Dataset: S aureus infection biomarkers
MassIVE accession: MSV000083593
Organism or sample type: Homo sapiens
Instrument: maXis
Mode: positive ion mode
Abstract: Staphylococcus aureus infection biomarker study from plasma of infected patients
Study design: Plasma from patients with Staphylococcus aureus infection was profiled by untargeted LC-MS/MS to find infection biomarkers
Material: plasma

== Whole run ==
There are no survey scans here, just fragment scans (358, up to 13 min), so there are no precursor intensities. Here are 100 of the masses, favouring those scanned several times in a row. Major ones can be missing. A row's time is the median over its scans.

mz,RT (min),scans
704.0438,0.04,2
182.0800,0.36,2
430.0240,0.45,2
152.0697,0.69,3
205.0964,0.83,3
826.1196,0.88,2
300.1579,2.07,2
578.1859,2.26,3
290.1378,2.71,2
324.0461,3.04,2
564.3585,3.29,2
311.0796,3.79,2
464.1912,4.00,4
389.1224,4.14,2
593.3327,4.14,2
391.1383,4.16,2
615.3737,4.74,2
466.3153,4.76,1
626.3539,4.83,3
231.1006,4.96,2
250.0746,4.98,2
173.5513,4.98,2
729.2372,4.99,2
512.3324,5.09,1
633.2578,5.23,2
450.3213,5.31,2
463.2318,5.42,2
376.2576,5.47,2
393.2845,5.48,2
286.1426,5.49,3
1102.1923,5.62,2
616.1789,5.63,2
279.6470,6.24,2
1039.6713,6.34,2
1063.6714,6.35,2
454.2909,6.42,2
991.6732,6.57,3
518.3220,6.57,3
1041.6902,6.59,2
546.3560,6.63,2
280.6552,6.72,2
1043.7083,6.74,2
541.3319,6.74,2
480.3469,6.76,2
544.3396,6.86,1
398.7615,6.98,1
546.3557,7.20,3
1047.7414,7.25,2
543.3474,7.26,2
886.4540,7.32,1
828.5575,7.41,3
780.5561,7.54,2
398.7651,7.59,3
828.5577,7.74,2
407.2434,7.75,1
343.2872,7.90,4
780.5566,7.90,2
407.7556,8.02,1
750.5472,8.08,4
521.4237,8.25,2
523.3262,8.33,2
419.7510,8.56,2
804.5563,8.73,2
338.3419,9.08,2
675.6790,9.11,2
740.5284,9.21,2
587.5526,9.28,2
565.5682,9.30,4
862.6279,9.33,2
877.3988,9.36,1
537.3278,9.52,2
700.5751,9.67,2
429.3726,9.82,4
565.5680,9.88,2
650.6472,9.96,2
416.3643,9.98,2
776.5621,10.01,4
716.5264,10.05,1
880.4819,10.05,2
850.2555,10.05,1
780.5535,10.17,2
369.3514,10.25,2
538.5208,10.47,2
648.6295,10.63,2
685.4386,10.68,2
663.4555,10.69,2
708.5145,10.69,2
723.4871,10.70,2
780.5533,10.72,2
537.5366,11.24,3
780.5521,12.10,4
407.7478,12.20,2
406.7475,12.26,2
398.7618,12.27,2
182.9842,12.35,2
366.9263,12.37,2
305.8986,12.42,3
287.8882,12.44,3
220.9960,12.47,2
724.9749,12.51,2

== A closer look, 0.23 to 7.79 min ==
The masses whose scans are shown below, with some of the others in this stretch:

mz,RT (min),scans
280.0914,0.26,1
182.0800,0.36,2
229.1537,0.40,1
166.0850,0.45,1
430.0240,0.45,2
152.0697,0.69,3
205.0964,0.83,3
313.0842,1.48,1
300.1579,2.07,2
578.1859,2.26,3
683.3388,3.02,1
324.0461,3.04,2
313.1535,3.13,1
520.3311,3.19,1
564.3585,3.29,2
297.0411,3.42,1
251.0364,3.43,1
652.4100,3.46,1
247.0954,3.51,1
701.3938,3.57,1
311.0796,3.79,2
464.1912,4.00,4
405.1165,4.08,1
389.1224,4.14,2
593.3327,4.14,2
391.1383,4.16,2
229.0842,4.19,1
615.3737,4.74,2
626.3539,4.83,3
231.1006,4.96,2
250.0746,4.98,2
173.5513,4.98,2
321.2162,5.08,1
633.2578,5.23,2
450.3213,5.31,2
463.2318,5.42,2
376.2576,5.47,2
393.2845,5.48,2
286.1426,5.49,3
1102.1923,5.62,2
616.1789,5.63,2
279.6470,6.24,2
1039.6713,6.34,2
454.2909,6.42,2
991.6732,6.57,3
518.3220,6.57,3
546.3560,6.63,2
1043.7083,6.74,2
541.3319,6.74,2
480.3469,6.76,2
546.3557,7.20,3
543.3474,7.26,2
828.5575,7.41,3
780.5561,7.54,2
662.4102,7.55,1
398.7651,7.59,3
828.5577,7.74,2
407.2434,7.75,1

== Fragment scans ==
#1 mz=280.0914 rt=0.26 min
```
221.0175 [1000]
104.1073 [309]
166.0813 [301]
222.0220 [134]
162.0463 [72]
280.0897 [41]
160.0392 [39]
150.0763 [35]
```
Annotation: Likely Glycero-3-phosphocholine, C[N+](C)(C)CCOP(=O)([O-])OCC(O)CO (C8H20NO6P, [M+Na]+). (p = 0.86). Likely class: Glycerophospholipids.
Structure candidates for C8H20NO6P [M+Na]+, most likely first:
Glycero-3-phosphocholine, C[N+](C)(C)CCOP(=O)([O-])OCC(O)CO 0.86
beta-glycerylphosphocholine, C[N+](C)(C)CCOP(=O)([O-])OC(CO)CO 0.07
none of these 0.07
Fragment ions:
280.0897: precursor
221.0175: C5H11NaO6P+ from *CCOP(=O)([O-])OCC(O)CO
104.1073: C5H14NO+ choline

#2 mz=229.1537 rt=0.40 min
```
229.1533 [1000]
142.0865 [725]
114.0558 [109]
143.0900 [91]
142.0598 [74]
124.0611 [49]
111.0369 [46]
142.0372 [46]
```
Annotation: Tentatively Tmap, CC(C(=O)N1CCCC1C(=O)[O-])[N+](C)(C)C (C11H21N2O3, [M]+). (p = 0.65).
Structure candidates, most likely first:
Tmap, CC(C(=O)N1CCCC1C(=O)[O-])[N+](C)(C)C as [M]+ 0.65
C[N+](C)(C)CCC(=O)N1CCCC1C(=O)O as [M]+ (in silico) 0.03
none of these 0.32
Fragment ions:
229.1533: precursor
142.0865: C7H12NO2+ loss of C4H9NO
114.0558: C5H8NO2+

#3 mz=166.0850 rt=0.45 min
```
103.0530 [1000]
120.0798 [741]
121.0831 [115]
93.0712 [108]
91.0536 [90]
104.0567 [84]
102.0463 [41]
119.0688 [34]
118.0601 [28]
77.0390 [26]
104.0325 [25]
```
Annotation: Tentatively Phenylalanine, NC(Cc1ccccc1)C(=O)O (C9H11NO2, [M+H]+). (p = 0.67).
Structure candidates for C9H11NO2 [M+H]+, most likely first:
Phenylalanine, NC(Cc1ccccc1)C(=O)O 0.67
none of these 0.33
Fragment ions:
120.0798: C8H10N+ loss of CH2O2
103.0530: C8H7+ loss of CH5NO2
93.0712: C7H9+ loss of C2H3NO2
91.0536: C7H7+ loss of C2H5NO2

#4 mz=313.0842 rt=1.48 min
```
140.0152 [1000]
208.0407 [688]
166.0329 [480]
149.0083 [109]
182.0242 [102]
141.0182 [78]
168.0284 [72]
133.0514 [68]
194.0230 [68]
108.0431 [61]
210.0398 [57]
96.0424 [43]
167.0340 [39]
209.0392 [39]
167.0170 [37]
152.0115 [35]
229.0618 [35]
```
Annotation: Likely Acetaminophen mercapturate, CC(=O)Nc1ccc(O)c(SCC(NC(C)=O)C(=O)O)c1 (C13H16N2O5S, [M+H]+). (p = 0.79). Likely class: Carboxylic acids and derivatives.
Structure candidates for C13H16N2O5S [M+H]+, most likely first:
Acetaminophen mercapturate, CC(=O)Nc1ccc(O)c(SCC(NC(C)=O)C(=O)O)c1 0.79
none of these 0.21
Fragment ions:
168.0284: C7H6NO4+
166.0329: C8H8NOS+
140.0152: C6H6NOS+
108.0431: C6H6NO+
96.0424: C5H6NO+

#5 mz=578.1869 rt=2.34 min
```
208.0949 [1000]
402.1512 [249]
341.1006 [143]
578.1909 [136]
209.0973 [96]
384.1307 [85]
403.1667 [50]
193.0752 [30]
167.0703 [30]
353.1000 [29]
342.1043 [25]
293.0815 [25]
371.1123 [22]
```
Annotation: Likely formula C27H31NO13 ([M+H]+, ion C27H32NO13+). (p = 0.72).
Structure candidates for C27H31NO13 [M+H]+, most likely first:
COc1ccc2c(c1OC)C(=O)OC2C1c2c(cc(O)c(OC3OC(C(=O)O)C(O)C(O)C3O)c2OC)CCN1C (in silico) 0.06
COc1ccc2c(c1OC)C(=O)OC2C1c2c(cc(OC3OC(C(=O)O)C(O)C(O)C3O)c(O)c2OC)CCN1C (in silico) 0.04
none of these 0.90
Fragment ions:
578.1909: precursor
402.1512: C21H24NO7+
384.1307: C17H22NO9+
341.1006: C19H17O6+
208.0949: C11H14NO3+

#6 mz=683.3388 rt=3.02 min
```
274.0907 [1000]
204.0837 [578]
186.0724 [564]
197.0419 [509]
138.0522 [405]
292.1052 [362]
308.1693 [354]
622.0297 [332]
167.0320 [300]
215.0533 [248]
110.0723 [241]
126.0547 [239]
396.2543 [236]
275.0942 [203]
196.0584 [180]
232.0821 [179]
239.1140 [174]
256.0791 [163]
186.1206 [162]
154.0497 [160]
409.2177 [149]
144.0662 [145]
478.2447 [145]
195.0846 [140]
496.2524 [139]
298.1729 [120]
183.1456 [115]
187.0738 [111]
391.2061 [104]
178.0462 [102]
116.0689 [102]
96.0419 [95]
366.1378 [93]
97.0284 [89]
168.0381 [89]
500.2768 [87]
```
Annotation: By mass alone: 116.0689 C5H10NO2+. No formula scored well. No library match.

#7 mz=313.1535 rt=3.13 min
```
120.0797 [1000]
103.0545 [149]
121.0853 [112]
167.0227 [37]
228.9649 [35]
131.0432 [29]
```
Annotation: Likely formula C18H20N2O3 ([M+H]+, ion C18H21N2O3+). (p = 0.76).
Structure candidates for C18H20N2O3 [M+H]+, most likely first:
Phe-Phe, NC(Cc1ccccc1)C(=O)NC(Cc1ccccc1)C(=O)O 0.32
Cc1ccc(NC(=O)NC(Cc2ccccc2)C(=O)O)cc1C 0.05
none of these 0.63
Fragment ions:
120.0797: C8H10N+
103.0545: C8H7+

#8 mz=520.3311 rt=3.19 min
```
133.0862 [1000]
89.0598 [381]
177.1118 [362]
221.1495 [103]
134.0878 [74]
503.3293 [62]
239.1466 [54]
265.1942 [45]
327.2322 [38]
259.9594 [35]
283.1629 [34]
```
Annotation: Likely undecaethylene glycol, OCCOCCOCCOCCOCCOCCOCCOCCOCCOCCOCCO (C22H46O12, [M+NH4]+). (p = 0.75). Likely class: Organooxygen compounds.
Structure candidates for C22H46O12 [M+NH4]+, most likely first:
undecaethylene glycol, OCCOCCOCCOCCOCCOCCOCCOCCOCCOCCOCCO 0.75
none of these 0.25
Fragment ions:
265.1942: C20H25+
239.1466: C10H23O6+ from *OCCOCCOCCOCCOCCO
177.1118: C8H17O4+ from *CCOCCOCCOCCO
133.0862: C6H13O3+ from *CCOCCOCCO
89.0598: C4H9O2+ from *CCOCCO

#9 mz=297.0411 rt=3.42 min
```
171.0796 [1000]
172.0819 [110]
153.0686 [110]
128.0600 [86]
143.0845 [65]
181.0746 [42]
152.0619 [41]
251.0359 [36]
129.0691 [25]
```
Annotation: Tentatively Desmethylnaproxen-6-O-sulfate, CC(C(=O)O)c1ccc2cc(OS(=O)(=O)O)ccc2c1 (C13H12O6S, [M+H]+). (p = 0.62). Likely class: Naphthalenes.
Structure candidates for C13H12O6S [M+H]+, most likely first:
Desmethylnaproxen-6-O-sulfate, CC(C(=O)O)c1ccc2cc(OS(=O)(=O)O)ccc2c1 0.62
none of these 0.38
Fragment ions:
171.0796: C12H11O+
153.0686: C12H9+
143.0845: C11H11+

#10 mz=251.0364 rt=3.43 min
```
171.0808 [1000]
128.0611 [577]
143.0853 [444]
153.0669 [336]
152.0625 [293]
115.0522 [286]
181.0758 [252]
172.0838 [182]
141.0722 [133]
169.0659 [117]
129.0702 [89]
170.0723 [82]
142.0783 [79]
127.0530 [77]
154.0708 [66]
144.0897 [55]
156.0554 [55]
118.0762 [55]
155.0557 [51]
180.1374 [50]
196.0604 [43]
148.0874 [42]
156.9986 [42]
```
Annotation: Ion formula probably C13H9ClN2Na+. Another ion of the same compound would help confirm this. Some main peaks are unassigned, so the spectrum may be mixed.

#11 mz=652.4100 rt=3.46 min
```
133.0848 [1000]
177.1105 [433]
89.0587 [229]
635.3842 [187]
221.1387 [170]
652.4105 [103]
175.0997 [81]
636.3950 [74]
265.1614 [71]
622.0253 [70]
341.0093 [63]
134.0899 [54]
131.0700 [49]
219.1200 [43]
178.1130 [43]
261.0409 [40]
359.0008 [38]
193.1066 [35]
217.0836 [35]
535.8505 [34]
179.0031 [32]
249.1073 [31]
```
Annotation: Likely HO-PEG14-OH, OCCOCCOCCOCCOCCOCCOCCOCCOCCOCCOCCOCCOCCOCCO (C28H58O15, [M+NH4]+). (p = 0.84). Likely class: Organooxygen compounds.
Structure candidates for C28H58O15 [M+NH4]+, most likely first:
HO-PEG14-OH, OCCOCCOCCOCCOCCOCCOCCOCCOCCOCCOCCOCCOCCOCCO 0.84
none of these 0.16
Fragment ions:
652.4105: precursor
635.3842: C28H59O15+ loss of NH3
265.1614: C12H25O6+ from *CCOCCOCCOCCOCCOCCO
221.1387: C10H21O5+ from *CCOCCOCCOCCOCCO
219.1200: C10H19O5+
177.1105: C8H17O4+ from *CCOCCOCCOCCO
133.0848: C6H13O3+ from *CCOCCOCCO
131.0700: C6H11O3+
89.0587: C4H9O2+ from *CCOCCO

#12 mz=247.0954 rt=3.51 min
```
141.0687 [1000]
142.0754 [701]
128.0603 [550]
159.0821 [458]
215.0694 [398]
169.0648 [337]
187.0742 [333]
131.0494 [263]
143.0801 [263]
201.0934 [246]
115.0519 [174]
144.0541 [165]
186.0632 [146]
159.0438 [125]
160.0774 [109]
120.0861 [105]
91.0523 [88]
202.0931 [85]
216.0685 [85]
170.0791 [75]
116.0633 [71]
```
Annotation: Likely formula C14H14O4 ([M+H]+, ion C14H15O4+). (p = 0.80).
Fragment ions:
215.0694: C13H11O3+ loss of CH4O
187.0742: C12H11O2+ loss of C2H4O2
169.0648: C12H9O+ loss of C2H6O3
159.0438: C10H7O2+ loss of C4H8O2
141.0687: C11H9+
131.0494: C9H7O+
115.0519: C9H7+
91.0523: C7H7+

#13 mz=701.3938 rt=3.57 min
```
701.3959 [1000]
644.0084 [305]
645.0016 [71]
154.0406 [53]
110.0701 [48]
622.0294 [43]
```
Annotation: Ion formula probably C30H62NaO16+. Another ion of the same compound would help confirm this.

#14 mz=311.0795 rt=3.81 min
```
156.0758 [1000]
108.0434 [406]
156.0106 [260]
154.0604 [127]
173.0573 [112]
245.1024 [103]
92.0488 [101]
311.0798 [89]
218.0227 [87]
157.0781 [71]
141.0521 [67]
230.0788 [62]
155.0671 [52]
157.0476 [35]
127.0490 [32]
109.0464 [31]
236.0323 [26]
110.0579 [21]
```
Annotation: Likely Sulfadimethoxine, COc1cc(NS(=O)(=O)c2ccc(N)cc2)nc(OC)n1 (C12H14N4O4S, [M+H]+). (p = 0.78). Likely class: Benzene and substituted derivatives.
Structure candidates for C12H14N4O4S [M+H]+, most likely first:
Sulfadimethoxine, COc1cc(NS(=O)(=O)c2ccc(N)cc2)nc(OC)n1 0.78
sulphamoprine, COc1cc(OC)nc(NS(=O)(=O)c2ccc(N)cc2)n1 0.09
Sulfadoxine, COc1ncnc(NS(=O)(=O)c2ccc(N)cc2)c1OC 0.05
none of these 0.08
Fragment ions:
311.0798: precursor
245.1024: C12H13N4O2+ loss of H2O2S
218.0227: C6H8N3O4S+ from *S(=O)(=O)Nc1cc(OC)nc(OC)n1
156.0758: C6H10N3O2+ from *Nc1cc(OC)nc(OC)n1
156.0106: C6H6NO2S+ from *S(=O)(=O)c1ccc(N)cc1
154.0604: C6H8N3O2+ from *Nc1cc(OC)nc(OC)n1
108.0434: C6H6NO+
92.0488: C6H6N+ from *c1ccc(N)cc1

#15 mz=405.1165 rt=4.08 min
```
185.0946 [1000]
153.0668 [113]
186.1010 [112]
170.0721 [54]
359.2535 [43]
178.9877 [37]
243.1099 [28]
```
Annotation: Likely formula C20H20O9 ([M+H]+, ion C20H21O9+). This scan alone may not settle the call. (p = 0.78).
Structure candidates for C20H20O9 [M+H]+, most likely first:
COc1ccc(C(=O)c2ccccc2)c(OC2OC(C(=O)O)C(O)C(O)C2O)c1 (in silico) 0.14
none of these 0.86
Fragment ions:
185.0946: C13H13O+

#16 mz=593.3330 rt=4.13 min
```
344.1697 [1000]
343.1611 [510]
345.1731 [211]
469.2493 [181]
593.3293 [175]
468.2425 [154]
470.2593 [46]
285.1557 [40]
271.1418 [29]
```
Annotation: Likely formula C33H44N4O6 ([M+H]+, ion C33H45N4O6+). (p = 0.74). Likely class: Tetrapyrroles and derivatives.
Structure candidates for C33H44N4O6 [M+H]+, most likely first:
CCC1=C(C)C(Cc2[nH]c(C=C3N=C(CC4NC(=O)C(C)C4CC)C(C)=C3CCC(=O)O)c(CCC(=O)O)c2C)NC1=O (in silico) 0.16
none of these 0.84
Fragment ions:
593.3293: precursor
470.2593: C26H36N3O5+
469.2493: C30H33N2O3+
468.2425: C26H34N3O5+

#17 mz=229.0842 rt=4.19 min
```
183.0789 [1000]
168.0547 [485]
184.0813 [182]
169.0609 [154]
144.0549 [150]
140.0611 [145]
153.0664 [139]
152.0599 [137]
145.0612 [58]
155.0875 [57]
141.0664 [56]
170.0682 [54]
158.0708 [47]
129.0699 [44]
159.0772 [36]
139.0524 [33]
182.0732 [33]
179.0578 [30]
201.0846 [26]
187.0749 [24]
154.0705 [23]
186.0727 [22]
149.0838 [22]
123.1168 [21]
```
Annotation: Likely formula C14H12O3 ([M+H]+, ion C14H13O3+). (p = 0.87). Likely class: Naphthalenes.
Structure candidates for C14H12O3 [M+H]+, most likely first:
2-(6-methoxynaphthalen-2-yl)prop-2-enoic acid, C=C(C(=O)O)c1ccc2cc(OC)ccc2c1 0.06
2-(4-methoxynaphthalen-1-yl)prop-2-enoic acid, C=C(C(=O)O)c1ccc(OC)c2ccccc12 0.04
none of these 0.90
Fragment ions:
183.0789: C13H11O+ loss of CH2O2
129.0699: C10H9+

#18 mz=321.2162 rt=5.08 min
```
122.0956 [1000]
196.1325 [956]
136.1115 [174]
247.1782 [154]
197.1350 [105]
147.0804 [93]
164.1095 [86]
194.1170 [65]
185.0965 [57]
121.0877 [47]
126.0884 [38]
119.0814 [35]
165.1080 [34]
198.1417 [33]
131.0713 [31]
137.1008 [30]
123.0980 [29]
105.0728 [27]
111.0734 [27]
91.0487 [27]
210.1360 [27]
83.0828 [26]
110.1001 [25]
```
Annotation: Likely formula C18H28N2O3 ([M+H]+, ion C18H29N2O3+). (p = 0.84).
Fragment ions:
247.1782: C15H23N2O+ loss of C3H6O2
196.1325: C11H18NO2+
194.1170: C11H16NO2+
147.0804: C10H11O+
136.1115: C9H14N+
122.0956: C8H12N+

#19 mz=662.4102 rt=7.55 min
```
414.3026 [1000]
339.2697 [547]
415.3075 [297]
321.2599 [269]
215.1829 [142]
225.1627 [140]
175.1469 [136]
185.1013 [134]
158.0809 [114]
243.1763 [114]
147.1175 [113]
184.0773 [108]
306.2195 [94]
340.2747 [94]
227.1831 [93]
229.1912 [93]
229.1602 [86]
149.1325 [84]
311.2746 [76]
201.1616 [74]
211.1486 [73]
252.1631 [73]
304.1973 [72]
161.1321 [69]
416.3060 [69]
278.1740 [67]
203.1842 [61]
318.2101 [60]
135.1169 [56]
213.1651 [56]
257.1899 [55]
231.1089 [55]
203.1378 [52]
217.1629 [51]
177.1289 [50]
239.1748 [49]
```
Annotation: By mass alone: 149.1325 C11H17+, 135.1169 C10H15+. No formula scored well. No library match.

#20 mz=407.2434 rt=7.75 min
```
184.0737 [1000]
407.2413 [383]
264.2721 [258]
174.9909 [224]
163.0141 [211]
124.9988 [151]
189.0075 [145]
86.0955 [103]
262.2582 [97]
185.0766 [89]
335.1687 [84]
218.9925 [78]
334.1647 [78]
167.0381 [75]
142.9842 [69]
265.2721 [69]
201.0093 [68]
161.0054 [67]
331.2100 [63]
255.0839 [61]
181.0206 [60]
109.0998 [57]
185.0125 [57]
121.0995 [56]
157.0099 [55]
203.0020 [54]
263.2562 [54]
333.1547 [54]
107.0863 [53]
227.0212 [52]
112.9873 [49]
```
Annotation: By mass alone: 107.0863 C8H11+, 86.0955 C5H12N+. No formula scored well. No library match.

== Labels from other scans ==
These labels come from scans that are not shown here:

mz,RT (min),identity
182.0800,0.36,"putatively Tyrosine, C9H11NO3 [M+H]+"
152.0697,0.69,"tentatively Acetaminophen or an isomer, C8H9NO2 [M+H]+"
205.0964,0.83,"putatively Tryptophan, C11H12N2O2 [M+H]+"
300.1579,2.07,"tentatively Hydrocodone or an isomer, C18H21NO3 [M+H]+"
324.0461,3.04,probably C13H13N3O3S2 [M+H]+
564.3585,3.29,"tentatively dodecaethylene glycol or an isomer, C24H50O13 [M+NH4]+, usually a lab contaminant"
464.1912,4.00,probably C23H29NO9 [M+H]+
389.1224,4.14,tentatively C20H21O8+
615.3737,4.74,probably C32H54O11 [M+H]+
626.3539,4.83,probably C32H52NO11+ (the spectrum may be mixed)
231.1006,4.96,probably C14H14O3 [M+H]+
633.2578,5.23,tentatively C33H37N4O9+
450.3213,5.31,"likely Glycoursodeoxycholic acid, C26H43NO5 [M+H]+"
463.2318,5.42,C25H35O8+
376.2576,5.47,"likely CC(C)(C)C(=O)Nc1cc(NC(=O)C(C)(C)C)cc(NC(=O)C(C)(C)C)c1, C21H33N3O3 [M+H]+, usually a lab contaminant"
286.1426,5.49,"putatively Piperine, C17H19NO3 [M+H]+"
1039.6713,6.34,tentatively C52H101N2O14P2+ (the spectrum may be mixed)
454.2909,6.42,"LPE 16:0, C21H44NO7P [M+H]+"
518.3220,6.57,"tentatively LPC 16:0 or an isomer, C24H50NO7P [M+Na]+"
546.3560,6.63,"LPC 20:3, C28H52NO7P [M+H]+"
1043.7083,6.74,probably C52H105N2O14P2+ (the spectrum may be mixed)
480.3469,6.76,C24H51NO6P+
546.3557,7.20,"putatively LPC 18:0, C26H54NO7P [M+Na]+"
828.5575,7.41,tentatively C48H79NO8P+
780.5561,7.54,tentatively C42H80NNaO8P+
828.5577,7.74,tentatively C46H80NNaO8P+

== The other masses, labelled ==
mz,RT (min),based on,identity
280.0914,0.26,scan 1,"likely Glycero-3-phosphocholine, C8H20NO6P [M+Na]+"
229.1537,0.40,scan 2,"tentatively Tmap, C11H21N2O3 [M]+"
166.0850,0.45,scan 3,"tentatively Phenylalanine, C9H11NO2 [M+H]+"
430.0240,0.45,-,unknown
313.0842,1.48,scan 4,"likely Acetaminophen mercapturate, C13H16N2O5S [M+H]+"
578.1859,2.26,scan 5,probably C27H31NO13 [M+H]+
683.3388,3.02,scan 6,unknown
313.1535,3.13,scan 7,probably C18H20N2O3 [M+H]+
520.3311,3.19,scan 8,"likely undecaethylene glycol, C22H46O12 [M+NH4]+, usually a lab contaminant"
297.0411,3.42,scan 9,"tentatively Desmethylnaproxen-6-O-sulfate, C13H12O6S [M+H]+"
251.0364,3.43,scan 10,tentatively C13H9ClN2Na+ (the spectrum may be mixed)
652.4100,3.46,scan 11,"likely HO-PEG14-OH, C28H58O15 [M+NH4]+, usually a lab contaminant"
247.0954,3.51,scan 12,probably C14H14O4 [M+H]+
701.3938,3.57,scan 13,tentatively C30H62NaO16+
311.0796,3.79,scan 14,"likely Sulfadimethoxine, C12H14N4O4S [M+H]+, often an added standard"
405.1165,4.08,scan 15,probably C20H20O9 [M+H]+
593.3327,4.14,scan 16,probably C33H44N4O6 [M+H]+
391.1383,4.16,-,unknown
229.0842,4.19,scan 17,probably C14H12O3 [M+H]+
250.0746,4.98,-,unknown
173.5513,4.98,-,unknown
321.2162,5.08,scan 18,probably C18H28N2O3 [M+H]+
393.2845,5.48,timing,"probably [M+NH4]+ of the molecule that gives 376.2576 (C21H33N3O3), usually a lab contaminant"
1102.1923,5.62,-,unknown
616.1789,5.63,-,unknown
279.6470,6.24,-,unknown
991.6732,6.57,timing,probably [2M+H]+ of the molecule that gives 518.3220 (tentatively LPC 16:0 or an isomer)
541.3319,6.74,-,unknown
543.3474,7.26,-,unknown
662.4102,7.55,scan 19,unknown
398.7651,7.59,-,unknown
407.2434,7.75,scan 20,unknown

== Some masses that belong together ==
- At 5.47 min, 2 masses probably come from one molecule, likely CC(C)(C)C(=O)Nc1cc(NC(=O)C(C)(C)C)cc(NC(=O)C(C)(C)C)c1 (C21H33N3O3), usually a lab contaminant: 376.2576 [M+H]+ and 393.2845 [M+NH4]+.
- At 6.57 min, 2 masses probably come from one molecule, tentatively LPC 16:0 or an isomer (C24H50NO7P): 518.3220 [M+Na]+ and 991.6732 [2M+H]+.